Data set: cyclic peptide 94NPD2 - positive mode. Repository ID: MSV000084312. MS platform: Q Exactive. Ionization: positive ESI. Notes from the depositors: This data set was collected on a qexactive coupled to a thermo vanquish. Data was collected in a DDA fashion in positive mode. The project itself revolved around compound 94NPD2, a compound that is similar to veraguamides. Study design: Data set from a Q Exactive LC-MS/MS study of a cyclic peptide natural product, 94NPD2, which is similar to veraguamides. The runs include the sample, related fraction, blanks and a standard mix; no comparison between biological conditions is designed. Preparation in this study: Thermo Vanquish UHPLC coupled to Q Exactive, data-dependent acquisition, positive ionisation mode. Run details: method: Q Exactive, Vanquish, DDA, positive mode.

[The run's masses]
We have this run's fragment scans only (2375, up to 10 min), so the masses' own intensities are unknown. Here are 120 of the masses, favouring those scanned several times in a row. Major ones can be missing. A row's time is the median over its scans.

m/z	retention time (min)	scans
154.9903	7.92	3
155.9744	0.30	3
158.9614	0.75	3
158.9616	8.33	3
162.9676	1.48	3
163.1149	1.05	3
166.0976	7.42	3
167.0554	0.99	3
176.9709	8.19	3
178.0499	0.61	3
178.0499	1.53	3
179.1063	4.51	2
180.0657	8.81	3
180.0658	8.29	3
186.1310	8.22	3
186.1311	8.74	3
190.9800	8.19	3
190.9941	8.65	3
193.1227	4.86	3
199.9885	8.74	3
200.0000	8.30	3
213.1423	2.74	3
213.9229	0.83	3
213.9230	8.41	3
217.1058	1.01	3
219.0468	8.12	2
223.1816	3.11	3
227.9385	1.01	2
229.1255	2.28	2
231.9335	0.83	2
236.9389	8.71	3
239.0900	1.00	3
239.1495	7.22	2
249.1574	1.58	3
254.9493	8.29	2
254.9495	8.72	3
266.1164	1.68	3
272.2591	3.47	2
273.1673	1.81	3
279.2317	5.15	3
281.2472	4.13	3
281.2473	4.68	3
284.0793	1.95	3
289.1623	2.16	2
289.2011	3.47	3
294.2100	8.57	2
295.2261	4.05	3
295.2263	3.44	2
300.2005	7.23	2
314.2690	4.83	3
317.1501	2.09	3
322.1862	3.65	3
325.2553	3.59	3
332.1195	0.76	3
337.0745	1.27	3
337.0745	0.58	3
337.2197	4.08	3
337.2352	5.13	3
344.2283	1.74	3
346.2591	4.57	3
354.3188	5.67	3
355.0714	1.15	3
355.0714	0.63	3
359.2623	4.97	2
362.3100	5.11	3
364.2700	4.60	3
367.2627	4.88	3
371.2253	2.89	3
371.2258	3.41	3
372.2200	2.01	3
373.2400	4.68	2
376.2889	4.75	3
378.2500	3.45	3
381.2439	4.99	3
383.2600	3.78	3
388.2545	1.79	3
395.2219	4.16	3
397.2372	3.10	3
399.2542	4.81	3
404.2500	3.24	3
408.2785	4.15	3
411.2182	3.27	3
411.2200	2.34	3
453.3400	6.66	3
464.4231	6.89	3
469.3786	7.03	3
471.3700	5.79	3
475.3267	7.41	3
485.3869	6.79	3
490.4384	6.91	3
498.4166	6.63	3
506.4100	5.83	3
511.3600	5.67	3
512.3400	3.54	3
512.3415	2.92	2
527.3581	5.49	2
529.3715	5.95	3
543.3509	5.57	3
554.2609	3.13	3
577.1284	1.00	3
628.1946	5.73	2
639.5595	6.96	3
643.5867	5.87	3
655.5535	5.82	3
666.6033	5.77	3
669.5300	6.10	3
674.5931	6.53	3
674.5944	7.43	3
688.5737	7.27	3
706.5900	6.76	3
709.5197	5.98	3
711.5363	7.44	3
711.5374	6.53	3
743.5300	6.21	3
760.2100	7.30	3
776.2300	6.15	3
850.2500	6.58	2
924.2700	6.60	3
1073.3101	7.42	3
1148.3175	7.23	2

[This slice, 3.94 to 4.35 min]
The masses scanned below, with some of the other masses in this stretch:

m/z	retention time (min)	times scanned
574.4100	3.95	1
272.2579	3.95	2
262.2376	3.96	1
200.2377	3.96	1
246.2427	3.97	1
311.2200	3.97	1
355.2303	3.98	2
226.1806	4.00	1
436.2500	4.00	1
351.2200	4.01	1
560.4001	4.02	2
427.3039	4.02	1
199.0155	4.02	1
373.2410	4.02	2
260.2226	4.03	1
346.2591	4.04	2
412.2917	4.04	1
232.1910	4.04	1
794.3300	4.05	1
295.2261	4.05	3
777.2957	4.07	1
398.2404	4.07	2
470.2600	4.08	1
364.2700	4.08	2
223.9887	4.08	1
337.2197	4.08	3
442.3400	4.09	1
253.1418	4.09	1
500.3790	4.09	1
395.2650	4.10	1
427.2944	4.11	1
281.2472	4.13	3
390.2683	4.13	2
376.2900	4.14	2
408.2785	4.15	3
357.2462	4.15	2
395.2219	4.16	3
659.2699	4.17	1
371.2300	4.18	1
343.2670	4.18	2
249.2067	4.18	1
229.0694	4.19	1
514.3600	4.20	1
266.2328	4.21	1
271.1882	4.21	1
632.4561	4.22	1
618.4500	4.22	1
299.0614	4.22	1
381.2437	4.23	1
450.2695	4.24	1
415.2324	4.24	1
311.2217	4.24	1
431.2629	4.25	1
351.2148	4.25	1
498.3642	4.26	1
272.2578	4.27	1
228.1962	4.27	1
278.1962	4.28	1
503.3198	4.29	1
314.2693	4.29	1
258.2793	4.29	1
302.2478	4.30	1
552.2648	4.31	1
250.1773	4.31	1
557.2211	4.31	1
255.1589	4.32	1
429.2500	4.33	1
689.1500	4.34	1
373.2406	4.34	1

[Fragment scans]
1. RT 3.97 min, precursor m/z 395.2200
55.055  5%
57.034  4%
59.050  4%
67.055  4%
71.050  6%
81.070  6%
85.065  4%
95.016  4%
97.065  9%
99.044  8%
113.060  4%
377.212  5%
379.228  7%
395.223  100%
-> Candidate ion formulas, none certain: C25H31O4+, score 0.73. Under C25H31O4+: peaks explained: 377.212 C25H29O3+, 113.060 C6H9O2+, 99.044 C5H7O2+, 97.065 C6H9O+, 85.065 C5H9O+, 81.070 C6H9+, 71.050 C4H7O+, 67.055 C5H7+, 59.050 C3H7O+, 57.034 C3H5O+, 55.055 C4H7+.

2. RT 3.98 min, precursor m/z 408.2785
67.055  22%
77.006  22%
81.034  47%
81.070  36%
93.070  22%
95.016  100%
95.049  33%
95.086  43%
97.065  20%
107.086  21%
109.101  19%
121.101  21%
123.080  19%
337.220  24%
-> Candidate ion formulas, none certain: C20H42NO5S+, score 0.62. Under C20H42NO5S+: assigned product ions: 337.220 C20H33O2S+, 123.080 C8H11O+, 121.101 C9H13+, 109.101 C8H13+, 107.086 C8H11+, 97.065 C6H9O+, 95.086 C7H11+, 95.049 C6H7O+, 95.016 C2H7O2S+, 93.070 C7H9+, 81.070 C6H9+, 81.034 C5H5O+, 77.006 C2H5OS+, 67.055 C5H7+.

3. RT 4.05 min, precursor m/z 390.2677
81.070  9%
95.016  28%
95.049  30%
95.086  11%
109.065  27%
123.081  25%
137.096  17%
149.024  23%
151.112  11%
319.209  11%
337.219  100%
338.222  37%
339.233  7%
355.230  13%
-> Neutral losses: H2O + NH3 to 355.230. Low-mass fragments fit 95.086 C7H11+, 81.070 C6H9+.

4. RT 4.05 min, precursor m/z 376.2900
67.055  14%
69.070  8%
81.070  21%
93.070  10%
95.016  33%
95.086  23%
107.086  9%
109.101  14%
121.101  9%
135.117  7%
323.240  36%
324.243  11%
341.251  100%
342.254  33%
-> Low-mass fragments fit 135.117 C10H15+, 121.101 C9H13+, 109.101 C8H13+, 107.086 C8H11+, 95.086 C7H11+, 93.070 C7H9+, 81.070 C6H9+, 69.070 C5H9+, 67.055 C5H7+.

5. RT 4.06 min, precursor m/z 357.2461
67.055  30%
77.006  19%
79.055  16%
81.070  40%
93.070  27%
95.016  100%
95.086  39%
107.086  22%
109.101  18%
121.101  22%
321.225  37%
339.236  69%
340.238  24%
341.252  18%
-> Neutral losses: H2O to 339.236, 2 H2O to 321.225. Candidate ion formulas, none certain: C20H37O3S+, score 0.72. Under C20H37O3S+: fragments: 339.236 C20H35O2S+, 321.225 C20H33OS+, 121.101 C9H13+, 109.101 C8H13+, 107.086 C8H11+, 95.086 C7H11+, 95.016 C2H7O2S+, 93.070 C7H9+, 81.070 C6H9+, 79.055 C6H7+, 77.006 C2H5OS+, 67.055 C5H7+. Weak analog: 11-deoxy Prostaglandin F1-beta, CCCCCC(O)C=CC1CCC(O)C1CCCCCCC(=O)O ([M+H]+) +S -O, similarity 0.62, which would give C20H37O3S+.

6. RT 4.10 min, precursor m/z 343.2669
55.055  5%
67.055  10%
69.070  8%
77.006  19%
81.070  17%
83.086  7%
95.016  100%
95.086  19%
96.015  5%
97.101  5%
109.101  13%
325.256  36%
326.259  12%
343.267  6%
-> Best ion formula, uncertain: C20H39O2S+.
Annotated peaks: 55.055 C4H7+ | 67.055 C5H7+ | 69.070 C5H9+ | 77.006 C2H5OS+ | 81.070 C6H9+ | 83.086 C6H11+ | 95.016 C2H7O2S+ | 95.086 C7H11+ | 97.101 C7H13+ | 109.101 C8H13+ | 325.256 C20H37OS+ | 343.267 C20H39O2S+ precursor

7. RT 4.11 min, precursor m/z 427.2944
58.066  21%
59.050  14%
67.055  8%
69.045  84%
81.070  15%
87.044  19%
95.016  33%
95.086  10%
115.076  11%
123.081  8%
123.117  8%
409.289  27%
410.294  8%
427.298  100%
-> Low-mass fragments fit 123.117 C9H15+, 123.081 C8H11O+, 115.076 C6H11O2+, 95.086 C7H11+, 87.044 C4H7O2+, 81.070 C6H9+, 69.045 C3H5N2+, 67.055 C5H7+, 59.050 C3H7O+, 58.066 C3H8N+.

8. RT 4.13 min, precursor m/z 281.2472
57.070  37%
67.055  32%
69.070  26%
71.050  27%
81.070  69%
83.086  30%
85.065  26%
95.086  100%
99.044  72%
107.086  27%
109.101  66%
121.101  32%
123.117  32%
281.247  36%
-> The ion is C18H33O2+.
Annotated peaks: 57.070 C4H9+ | 67.055 C5H7+ | 69.070 C5H9+ | 71.050 C4H7O+ | 81.070 C6H9+ | 83.086 C6H11+ | 85.065 C5H9O+ | 95.086 C7H11+ | 99.044 C5H7O2+ | 107.086 C8H11+ | 109.101 C8H13+ | 121.101 C9H13+ | 123.117 C9H15+ | 281.247 C18H33O2+ precursor

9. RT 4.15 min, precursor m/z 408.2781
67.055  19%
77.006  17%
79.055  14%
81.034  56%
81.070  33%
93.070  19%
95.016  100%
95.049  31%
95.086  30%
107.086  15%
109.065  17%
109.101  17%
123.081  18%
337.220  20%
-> Candidate ion formulas, none certain: C20H42NO5S+, score 0.54. Under C20H42NO5S+: fragment formulas: 337.220 C20H33O2S+, 123.081 C8H11O+, 109.101 C8H13+, 109.065 C7H9O+, 107.086 C8H11+, 95.086 C7H11+, 95.049 C6H7O+, 95.016 C2H7O2S+, 93.070 C7H9+, 81.070 C6H9+, 81.034 C5H5O+, 79.055 C6H7+, 77.006 C2H5OS+, 67.055 C5H7+.

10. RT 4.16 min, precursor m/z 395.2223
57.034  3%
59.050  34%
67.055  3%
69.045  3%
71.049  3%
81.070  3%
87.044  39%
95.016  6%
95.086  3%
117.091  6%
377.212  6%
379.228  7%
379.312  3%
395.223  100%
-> Best ion formula, uncertain: C25H31O4+.
Annotated peaks: 57.034 C3H5O+ | 59.050 C3H7O+ | 67.055 C5H7+ | 71.049 C4H7O+ | 81.070 C6H9+ | 87.044 C4H7O2+ | 95.086 C7H11+ | 117.091 C6H13O2+ | 377.212 C25H29O3+ | 395.223 C25H31O4+ precursor

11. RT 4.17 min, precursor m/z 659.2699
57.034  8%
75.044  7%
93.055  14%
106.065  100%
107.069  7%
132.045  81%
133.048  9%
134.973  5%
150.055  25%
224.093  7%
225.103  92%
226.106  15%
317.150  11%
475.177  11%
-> Likely formula C35H38N4O9 ([M+H]+, ion C35H39N4O9+). Likely class: Benzene and substituted derivatives.
Annotated peaks: 57.034 C3H5O+ | 75.044 C3H7O2+ | 93.055 C3H9O3+ | 106.065 C7H8N+ | 132.045 C8H6NO+ | 150.055 C8H8NO2+ | 224.093 C11H14NO4+ | 225.103 C14H13N2O+ | 317.150 C17H21N2O4+ | 475.177 C28H27O7+
Ranked candidates for C35H38N4O9 [M+H]+: O=C(Nc1ccc(Cc2ccc(NC(=O)OCC(O)CO)cc2)cc1)Nc1ccc(Cc2ccc(NC(=O)OCC(O)CO)cc2)cc1 (in silico): 0.20 | not listed: 0.80

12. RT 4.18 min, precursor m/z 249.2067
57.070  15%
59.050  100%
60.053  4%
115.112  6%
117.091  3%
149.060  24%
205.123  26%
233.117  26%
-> Likely formula C13H28O4 ([M+H]+, ion C13H29O4+). Likely class: Organooxygen compounds.
Annotated peaks: 57.070 C4H9+ | 59.050 C3H7O+ | 115.112 C7H15O+
Ranked candidates for C13H28O4 [M+H]+: Tri(propylene glycol) butyl ether, CCCCOCC(C)OCC(C)OCC(C)O: 0.08 | 2-[2-(2-butoxypropoxy)propoxy]propan-1-ol, CCCCOC(C)COC(C)COC(C)CO: 0.04 | 3-[3-(3-butoxypropoxy)propoxy]propan-1-ol, CCCCOCCCOCCCOCCCO: 0.04 | not listed: 0.84

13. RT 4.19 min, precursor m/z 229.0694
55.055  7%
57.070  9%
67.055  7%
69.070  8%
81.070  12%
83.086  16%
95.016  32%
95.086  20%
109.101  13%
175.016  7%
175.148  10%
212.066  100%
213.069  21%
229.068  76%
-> Best ion formula, uncertain: C14H13OS+. The call may need more than this one scan.
Annotated peaks: 55.055 C4H7+ | 67.055 C5H7+ | 81.070 C6H9+ | 212.066 C14H12S+• | 229.068 C14H13OS+ precursor
Ranked candidates for C14H12OS [M+H]+: 2,8-dimethyldibenzothiophene 5-oxide, Cc1ccc2c(c1)-c1cc(C)ccc1S2=O: 0.09 | 2-methyl-9H-thioxanthene 10-oxide, Cc1ccc2c(c1)Cc1ccccc1S2=O: 0.03 | not listed: 0.88

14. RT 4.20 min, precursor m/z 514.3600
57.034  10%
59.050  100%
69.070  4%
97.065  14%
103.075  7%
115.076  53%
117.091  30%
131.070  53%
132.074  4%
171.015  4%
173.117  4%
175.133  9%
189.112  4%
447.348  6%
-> Likely formula C24H48O10 ([M+NH4]+, ion C24H52NO10+).
Annotated peaks: 57.034 C3H5O+ | 59.050 C3H7O+ | 69.070 C5H9+ | 97.065 C6H9O+ | 103.075 C5H11O2+ | 115.076 C6H11O2+ | 117.091 C6H13O2+ | 131.070 C6H11O3+ | 175.133 C9H19O3+ | 189.112 C9H17O4+
Ranked candidates for C24H48O10 [M+NH4]+: CC(O)COC(C)COC(C)COC(C)C(=O)OC(C)COC(C)COC(C)COC(C)CO: 0.06 | CC(O)COC(C)COC(C)COC(C)COC(C)COC(C)COC(C)COC(C)C(=O)O (in silico): 0.05 | CC(O)COC(C)COC(C)COC(C)COC(C)COC(C)COC(C)COCCC(=O)O: 0.04 | not listed: 0.85

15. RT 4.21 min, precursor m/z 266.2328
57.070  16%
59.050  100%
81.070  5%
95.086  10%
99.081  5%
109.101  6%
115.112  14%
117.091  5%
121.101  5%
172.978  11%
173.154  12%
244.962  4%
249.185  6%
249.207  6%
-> Appears at about the same time as scan 12, and together they fit one molecule, C13H28O4, as [M+H]+ there and [M+NH4]+ here. So this ion is probably C13H32NO4+.
Annotated peaks: 57.070 C4H9+ | 59.050 C3H7O+ | 81.070 C6H9+ | 95.086 C7H11+ | 99.081 C6H11O+ | 109.101 C8H13+ | 115.112 C7H15O+ | 117.091 C6H13O2+ | 121.101 C9H13+ | 173.154 C10H21O2+ | 249.207 C13H29O4+
Ranked candidates for C13H28O4 [M+NH4]+: 3-[3-(3-butoxypropoxy)propoxy]propan-1-ol, CCCCOCCCOCCCOCCCO: 0.07 | Tri(propylene glycol) butyl ether, CCCCOCC(C)OCC(C)OCC(C)O: 0.03 | not listed: 0.90

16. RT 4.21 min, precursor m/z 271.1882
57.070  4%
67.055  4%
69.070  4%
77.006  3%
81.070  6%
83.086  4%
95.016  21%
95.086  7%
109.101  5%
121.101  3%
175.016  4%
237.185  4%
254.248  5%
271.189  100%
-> Appears at about the same time as scan 12, and together they fit one molecule, C13H28O4, as [M+H]+ there and [M+Na]+ here. The ion is then C13H28NaO4+.
Annotated peaks: 57.070 C4H9+ | 67.055 C5H7+ | 69.070 C5H9+ | 81.070 C6H9+ | 83.086 C6H11+ | 95.086 C7H11+ | 109.101 C8H13+ | 121.101 C9H13+ | 271.189 C13H28NaO4+ precursor

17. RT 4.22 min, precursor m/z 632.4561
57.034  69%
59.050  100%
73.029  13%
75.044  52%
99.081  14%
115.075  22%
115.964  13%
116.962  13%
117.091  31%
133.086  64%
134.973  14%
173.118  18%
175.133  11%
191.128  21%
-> [M+NH4]+ of C30H62O12; a weak lead is CC(O)COC(C)COC(C)COC(COCC(C)OCC(C)OC(C)CO)COCC(C)OCC(C)OC(C)CO or something close to it.
Annotated peaks: 57.034 C3H5O+ | 59.050 C3H7O+ | 73.029 C3H5O2+ | 75.044 C3H7O2+ | 99.081 C6H11O+ | 115.075 C6H11O2+ | 117.091 C6H13O2+ | 133.086 C6H13O3+ | 173.118 C9H17O3+ | 175.133 C9H19O3+ | 191.128 C9H19O4+

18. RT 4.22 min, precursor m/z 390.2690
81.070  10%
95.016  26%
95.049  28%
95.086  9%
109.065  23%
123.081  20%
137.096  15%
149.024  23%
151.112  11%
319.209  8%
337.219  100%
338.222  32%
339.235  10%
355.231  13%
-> Neutral losses: H2O + NH3 to 355.231. Low-mass fragments fit 95.086 C7H11+, 81.070 C6H9+.

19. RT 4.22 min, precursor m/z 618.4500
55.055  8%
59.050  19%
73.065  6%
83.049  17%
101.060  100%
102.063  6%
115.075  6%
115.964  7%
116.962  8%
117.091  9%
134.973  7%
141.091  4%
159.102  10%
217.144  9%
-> Low-mass fragments fit 83.049 C5H7O+, 73.065 C4H9O+, 59.050 C3H7O+, 55.055 C4H7+.

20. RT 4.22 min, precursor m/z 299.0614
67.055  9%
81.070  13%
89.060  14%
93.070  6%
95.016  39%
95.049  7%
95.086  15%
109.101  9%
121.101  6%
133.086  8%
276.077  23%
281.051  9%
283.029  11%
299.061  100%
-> Neutral losses: H2O to 281.051. Low-mass fragments fit 95.086 C7H11+, 93.070 C7H9+, 89.060 C4H9O2+, 81.070 C6H9+, 67.055 C5H7+. Often a marker: 89.060 (polyethylene glycol unit); isomers are possible.

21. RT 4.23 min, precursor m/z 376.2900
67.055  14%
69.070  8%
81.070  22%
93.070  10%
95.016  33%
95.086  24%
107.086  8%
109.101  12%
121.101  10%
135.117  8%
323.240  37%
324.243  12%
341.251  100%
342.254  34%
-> Neutral losses: H2O + NH3 to 341.251. Low-mass fragments fit 135.117 C10H15+, 121.101 C9H13+, 109.101 C8H13+, 107.086 C8H11+, 95.086 C7H11+, 93.070 C7H9+, 81.070 C6H9+, 69.070 C5H9+, 67.055 C5H7+.

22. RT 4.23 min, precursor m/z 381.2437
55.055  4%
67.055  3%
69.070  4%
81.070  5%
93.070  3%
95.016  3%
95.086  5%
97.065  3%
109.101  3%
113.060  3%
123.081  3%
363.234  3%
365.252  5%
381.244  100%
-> Neutral losses: H2O to 363.234. Low-mass fragments fit 109.101 C8H13+, 97.065 C6H9O+, 95.086 C7H11+, 93.070 C7H9+, 81.070 C6H9+, 69.070 C5H9+, 67.055 C5H7+, 55.055 C4H7+.

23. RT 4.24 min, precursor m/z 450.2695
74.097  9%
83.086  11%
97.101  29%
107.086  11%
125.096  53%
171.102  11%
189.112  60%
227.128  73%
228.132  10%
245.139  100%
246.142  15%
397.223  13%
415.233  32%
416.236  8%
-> Best ion formula, uncertain: C21H40NO9+.
Annotated peaks: 83.086 C6H11+ | 97.101 C7H13+ | 107.086 C8H11+ | 125.096 C8H13O+ | 171.102 C9H15O3+ | 189.112 C9H17O4+ | 227.128 C12H19O4+ | 245.139 C12H21O5+ | 397.223 C21H33O7+ | 415.233 C21H35O8+

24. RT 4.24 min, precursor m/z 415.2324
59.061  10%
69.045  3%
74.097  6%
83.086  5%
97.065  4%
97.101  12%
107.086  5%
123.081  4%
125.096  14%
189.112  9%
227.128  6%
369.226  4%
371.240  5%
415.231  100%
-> Best ion formula, uncertain: C21H35O8+.
Annotated peaks: 83.086 C6H11+ | 97.065 C6H9O+ | 97.101 C7H13+ | 107.086 C8H11+ | 123.081 C8H11O+ | 125.096 C8H13O+ | 189.112 C9H17O4+ | 227.128 C12H19O4+ | 369.226 C20H33O6+ | 415.231 C21H35O8+ precursor

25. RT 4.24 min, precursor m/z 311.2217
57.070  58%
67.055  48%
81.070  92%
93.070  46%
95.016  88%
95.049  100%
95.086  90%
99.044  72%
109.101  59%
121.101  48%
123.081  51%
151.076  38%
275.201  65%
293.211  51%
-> The ion is C18H31O4+.
Annotated peaks: 57.070 C4H9+ | 67.055 C5H7+ | 81.070 C6H9+ | 93.070 C7H9+ | 95.049 C6H7O+ | 95.086 C7H11+ | 99.044 C5H7O2+ | 109.101 C8H13+ | 121.101 C9H13+ | 123.081 C8H11O+ | 151.076 C9H11O2+ | 275.201 C18H27O2+ | 293.211 C18H29O3+
Ranked candidates for C18H30O4 [M+H]+: Sterebin A, CC(=O)C=CC1C(C)(O)C(O)C(O)C2C(C)(C)CCCC21C: 0.24 | not listed: 0.76

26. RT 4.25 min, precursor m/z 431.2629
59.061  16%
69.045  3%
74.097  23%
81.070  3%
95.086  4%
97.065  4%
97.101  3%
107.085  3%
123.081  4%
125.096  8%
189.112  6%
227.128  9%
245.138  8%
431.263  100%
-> Low-mass fragments fit 123.081 C8H11O+, 107.085 C8H11+, 97.101 C7H13+, 97.065 C6H9O+, 95.086 C7H11+, 81.070 C6H9+, 74.097 C4H12N+, 69.045 C3H5N2+, 59.061 C2H7N2+.

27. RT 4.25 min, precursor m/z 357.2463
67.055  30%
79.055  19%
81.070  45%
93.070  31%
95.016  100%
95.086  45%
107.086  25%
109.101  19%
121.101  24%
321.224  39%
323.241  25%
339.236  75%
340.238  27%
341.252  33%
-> Neutral losses: H2O to 339.236, 2 H2O to 321.224. Candidate ion formulas, none certain: C20H37O3S+, score 0.75. Under C20H37O3S+: peaks explained: 339.236 C20H35O2S+, 321.224 C20H33OS+, 121.101 C9H13+, 109.101 C8H13+, 107.086 C8H11+, 95.086 C7H11+, 95.016 C2H7O2S+, 93.070 C7H9+, 81.070 C6H9+, 79.055 C6H7+, 67.055 C5H7+.

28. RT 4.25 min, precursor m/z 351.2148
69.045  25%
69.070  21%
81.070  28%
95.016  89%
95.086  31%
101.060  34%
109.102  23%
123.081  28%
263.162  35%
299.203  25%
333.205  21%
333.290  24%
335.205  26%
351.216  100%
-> Neutral losses: H2O to 333.205. Low-mass fragments fit 109.102 C8H13+, 95.086 C7H11+, 81.070 C6H9+, 69.070 C5H9+, 69.045 C3H5N2+.

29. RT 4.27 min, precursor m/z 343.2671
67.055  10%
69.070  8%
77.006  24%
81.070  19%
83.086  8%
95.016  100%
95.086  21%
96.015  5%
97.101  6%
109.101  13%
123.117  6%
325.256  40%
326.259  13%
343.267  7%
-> Best ion formula, uncertain: C20H39O2S+.
Annotated peaks: 67.055 C5H7+ | 69.070 C5H9+ | 77.006 C2H5OS+ | 81.070 C6H9+ | 83.086 C6H11+ | 95.016 C2H7O2S+ | 95.086 C7H11+ | 97.101 C7H13+ | 109.101 C8H13+ | 123.117 C9H15+ | 325.256 C20H37OS+ | 343.267 C20H39O2S+ precursor

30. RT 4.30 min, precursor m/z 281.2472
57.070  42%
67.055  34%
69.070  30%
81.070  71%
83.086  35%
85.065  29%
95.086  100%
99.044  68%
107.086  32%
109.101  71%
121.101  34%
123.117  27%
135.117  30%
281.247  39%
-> The ion is C18H33O2+.
Annotated peaks: 57.070 C4H9+ | 67.055 C5H7+ | 69.070 C5H9+ | 81.070 C6H9+ | 83.086 C6H11+ | 85.065 C5H9O+ | 95.086 C7H11+ | 99.044 C5H7O2+ | 107.086 C8H11+ | 109.101 C8H13+ | 121.101 C9H13+ | 123.117 C9H15+ | 135.117 C10H15+ | 281.247 C18H33O2+ precursor
Ranked candidates for C18H32O2 [M+H]+: octadec-9-ene-2,5-dione, CCCCCCCCC=CCCCC(=O)CCC(C)=O: 0.06 | not listed: 0.94

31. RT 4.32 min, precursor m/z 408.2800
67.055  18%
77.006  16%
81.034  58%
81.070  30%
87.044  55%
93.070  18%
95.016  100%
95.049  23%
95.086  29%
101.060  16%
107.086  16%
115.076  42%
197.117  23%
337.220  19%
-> Low-mass fragments fit 107.086 C8H11+, 95.086 C7H11+, 93.070 C7H9+, 87.044 C4H7O2+, 81.070 C6H9+, 81.034 C5H5O+, 67.055 C5H7+.

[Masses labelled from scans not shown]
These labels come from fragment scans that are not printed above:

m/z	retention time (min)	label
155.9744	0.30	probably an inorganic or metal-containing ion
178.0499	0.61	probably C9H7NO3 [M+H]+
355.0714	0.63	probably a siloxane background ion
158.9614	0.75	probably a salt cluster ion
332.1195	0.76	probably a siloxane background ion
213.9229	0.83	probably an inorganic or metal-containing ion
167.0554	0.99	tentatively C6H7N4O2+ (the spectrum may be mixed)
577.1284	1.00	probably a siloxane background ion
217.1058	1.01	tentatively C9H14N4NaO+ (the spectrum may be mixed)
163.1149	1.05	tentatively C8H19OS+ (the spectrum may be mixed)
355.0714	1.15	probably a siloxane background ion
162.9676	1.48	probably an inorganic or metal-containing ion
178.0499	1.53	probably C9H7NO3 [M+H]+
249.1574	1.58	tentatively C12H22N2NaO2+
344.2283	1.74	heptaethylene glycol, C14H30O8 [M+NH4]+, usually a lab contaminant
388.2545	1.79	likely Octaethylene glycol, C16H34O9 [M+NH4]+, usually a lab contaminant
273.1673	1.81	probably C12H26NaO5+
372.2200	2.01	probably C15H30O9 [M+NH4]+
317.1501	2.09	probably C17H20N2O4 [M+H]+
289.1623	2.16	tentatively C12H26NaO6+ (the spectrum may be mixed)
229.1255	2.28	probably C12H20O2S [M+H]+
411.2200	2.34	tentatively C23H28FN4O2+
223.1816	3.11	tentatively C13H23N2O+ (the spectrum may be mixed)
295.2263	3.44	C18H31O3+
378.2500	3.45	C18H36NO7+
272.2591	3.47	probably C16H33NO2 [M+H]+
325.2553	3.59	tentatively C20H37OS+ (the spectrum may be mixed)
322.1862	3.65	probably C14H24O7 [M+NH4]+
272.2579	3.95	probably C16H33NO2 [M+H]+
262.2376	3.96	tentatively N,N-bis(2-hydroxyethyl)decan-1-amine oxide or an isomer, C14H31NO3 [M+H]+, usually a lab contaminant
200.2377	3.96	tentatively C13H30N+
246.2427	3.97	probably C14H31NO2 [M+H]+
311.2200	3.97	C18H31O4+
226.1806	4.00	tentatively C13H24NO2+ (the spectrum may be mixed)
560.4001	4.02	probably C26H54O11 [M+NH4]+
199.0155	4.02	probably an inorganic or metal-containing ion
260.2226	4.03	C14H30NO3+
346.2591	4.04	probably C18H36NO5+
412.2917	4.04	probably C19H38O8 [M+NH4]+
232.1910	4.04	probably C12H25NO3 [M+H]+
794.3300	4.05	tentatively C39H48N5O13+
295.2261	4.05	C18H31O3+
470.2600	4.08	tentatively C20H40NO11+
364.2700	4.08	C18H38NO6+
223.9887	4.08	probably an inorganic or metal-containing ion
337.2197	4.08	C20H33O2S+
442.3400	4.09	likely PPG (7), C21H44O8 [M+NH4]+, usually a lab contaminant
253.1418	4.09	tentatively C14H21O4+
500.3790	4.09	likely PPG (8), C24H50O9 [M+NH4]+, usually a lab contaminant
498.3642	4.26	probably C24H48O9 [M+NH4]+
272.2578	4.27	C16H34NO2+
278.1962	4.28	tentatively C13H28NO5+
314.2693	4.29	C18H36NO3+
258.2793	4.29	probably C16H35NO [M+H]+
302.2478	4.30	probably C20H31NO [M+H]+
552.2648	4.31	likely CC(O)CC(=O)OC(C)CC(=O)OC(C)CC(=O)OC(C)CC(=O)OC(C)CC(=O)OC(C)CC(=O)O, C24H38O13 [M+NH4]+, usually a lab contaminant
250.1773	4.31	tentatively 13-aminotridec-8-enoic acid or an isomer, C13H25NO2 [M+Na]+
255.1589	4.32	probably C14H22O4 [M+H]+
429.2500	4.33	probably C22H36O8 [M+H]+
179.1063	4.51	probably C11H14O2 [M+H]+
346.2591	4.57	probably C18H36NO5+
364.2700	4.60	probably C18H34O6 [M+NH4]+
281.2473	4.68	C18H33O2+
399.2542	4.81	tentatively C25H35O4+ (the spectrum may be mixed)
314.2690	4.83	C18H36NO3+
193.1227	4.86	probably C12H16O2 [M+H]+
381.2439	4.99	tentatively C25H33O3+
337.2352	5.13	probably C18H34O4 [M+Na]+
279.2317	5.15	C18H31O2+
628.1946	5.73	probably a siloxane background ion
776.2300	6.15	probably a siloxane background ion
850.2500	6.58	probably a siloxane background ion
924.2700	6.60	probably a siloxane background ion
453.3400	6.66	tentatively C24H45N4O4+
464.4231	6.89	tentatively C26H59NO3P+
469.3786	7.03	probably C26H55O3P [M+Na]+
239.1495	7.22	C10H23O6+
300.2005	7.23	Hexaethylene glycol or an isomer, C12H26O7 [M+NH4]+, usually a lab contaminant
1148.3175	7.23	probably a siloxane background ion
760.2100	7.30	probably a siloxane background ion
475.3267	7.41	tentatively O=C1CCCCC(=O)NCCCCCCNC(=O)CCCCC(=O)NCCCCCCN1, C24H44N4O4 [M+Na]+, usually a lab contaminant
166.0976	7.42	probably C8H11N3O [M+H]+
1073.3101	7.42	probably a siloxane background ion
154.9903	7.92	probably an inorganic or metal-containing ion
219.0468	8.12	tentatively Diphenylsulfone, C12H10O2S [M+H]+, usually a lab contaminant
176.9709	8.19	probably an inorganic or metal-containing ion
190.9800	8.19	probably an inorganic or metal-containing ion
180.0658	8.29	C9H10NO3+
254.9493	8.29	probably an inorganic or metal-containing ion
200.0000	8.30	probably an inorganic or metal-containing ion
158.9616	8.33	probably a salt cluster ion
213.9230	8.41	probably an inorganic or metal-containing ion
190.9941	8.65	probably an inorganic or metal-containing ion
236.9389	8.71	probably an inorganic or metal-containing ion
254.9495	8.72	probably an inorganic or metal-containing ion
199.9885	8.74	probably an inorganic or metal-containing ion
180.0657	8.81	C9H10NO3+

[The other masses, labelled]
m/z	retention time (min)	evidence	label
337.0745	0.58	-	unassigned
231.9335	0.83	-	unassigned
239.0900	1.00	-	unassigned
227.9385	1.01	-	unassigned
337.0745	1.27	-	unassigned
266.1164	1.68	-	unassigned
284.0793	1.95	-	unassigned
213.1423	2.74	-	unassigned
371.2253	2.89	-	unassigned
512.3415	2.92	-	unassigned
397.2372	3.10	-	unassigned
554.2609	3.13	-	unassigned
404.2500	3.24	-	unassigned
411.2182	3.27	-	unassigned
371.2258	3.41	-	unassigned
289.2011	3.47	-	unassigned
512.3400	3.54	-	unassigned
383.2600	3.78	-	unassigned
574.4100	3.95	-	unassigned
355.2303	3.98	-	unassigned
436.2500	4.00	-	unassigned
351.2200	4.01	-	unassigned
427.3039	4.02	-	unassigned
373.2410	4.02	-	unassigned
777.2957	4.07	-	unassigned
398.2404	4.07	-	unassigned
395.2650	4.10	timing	probably [M+H]+ of the molecule that gives 412.2917 (C19H38O8)
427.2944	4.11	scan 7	unassigned
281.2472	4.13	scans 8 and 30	C18H33O2+
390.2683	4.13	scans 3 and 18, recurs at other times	unassigned (perhaps background, or a peak's tail)
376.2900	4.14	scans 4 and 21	unassigned
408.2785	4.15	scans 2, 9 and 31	unassigned
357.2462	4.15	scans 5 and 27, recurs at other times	unassigned (perhaps background, or a peak's tail)
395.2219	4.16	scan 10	tentatively C25H31O4+
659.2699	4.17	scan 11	probably C35H38N4O9 [M+H]+
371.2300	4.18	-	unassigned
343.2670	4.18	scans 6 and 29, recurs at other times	tentatively C20H39O2S+ (perhaps background, or a peak's tail)
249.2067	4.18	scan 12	probably C13H28O4 [M+H]+
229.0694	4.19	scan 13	tentatively C14H13OS+
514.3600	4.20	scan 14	probably C24H48O10 [M+NH4]+
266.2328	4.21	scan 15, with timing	probably [M+NH4]+ of the molecule that gives 249.2067 (C13H28O4)
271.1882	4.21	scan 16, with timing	probably [M+Na]+ of the molecule that gives 249.2067 (C13H28O4)
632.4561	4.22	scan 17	tentatively CC(O)COC(C)COC(C)COC(COCC(C)OCC(C)OC(C)CO)COCC(C)OCC(C)OC(C)CO or an isomer, C30H62O12 [M+NH4]+, usually a lab contaminant
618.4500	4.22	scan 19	unassigned
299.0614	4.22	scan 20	unassigned
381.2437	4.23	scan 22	unassigned
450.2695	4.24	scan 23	tentatively C21H40NO9+
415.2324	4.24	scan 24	tentatively C21H35O8+
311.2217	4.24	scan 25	C18H31O4+
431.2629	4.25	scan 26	unassigned
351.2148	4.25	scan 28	unassigned
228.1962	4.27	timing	probably [M+H]+ of the molecule that gives 250.1773 (tentatively 13-aminotridec-8-enoic acid or an isomer)
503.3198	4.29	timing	probably [M+Na]+ of the molecule that gives 498.3642 (C24H48O9)
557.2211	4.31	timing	probably [M+Na]+ of the molecule that gives 552.2648 (C24H38O13), usually a lab contaminant
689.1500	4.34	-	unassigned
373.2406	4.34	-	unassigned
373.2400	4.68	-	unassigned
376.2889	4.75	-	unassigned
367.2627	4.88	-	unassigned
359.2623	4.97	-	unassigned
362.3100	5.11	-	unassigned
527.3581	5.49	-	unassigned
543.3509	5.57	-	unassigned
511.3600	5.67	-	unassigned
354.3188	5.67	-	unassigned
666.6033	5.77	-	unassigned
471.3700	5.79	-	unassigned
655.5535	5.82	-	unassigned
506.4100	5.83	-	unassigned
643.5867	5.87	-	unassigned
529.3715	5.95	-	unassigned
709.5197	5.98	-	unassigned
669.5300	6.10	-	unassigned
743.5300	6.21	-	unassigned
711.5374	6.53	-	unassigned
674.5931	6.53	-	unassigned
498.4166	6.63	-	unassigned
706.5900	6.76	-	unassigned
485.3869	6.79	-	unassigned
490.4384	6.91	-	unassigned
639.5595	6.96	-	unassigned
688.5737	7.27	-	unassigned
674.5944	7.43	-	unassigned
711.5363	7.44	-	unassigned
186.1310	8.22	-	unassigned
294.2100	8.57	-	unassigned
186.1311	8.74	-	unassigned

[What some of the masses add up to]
- At 4.04 min, 2 masses probably come from one molecule, C19H38O8: 412.2917 [M+NH4]+ and 395.2650 [M+H]+.
- At 4.18 min, 3 masses probably come from one molecule, C13H28O4: 249.2067 [M+H]+, 271.1882 [M+Na]+ and 266.2328 [M+NH4]+.
- At 4.26 min, 2 masses probably come from one molecule, C24H48O9: 498.3642 [M+NH4]+ and 503.3198 [M+Na]+.
- At 4.31 min, 2 masses probably come from one molecule, likely CC(O)CC(=O)OC(C)CC(=O)OC(C)CC(=O)OC(C)CC(=O)OC(C)CC(=O)OC(C)CC(=O)O (C24H38O13), usually a lab contaminant: 552.2648 [M+NH4]+ and 557.2211 [M+Na]+.
- At 4.31 min, 2 masses probably come from one molecule, tentatively 13-aminotridec-8-enoic acid or an isomer (C13H25NO2): 250.1773 [M+Na]+ and 228.1962 [M+H]+.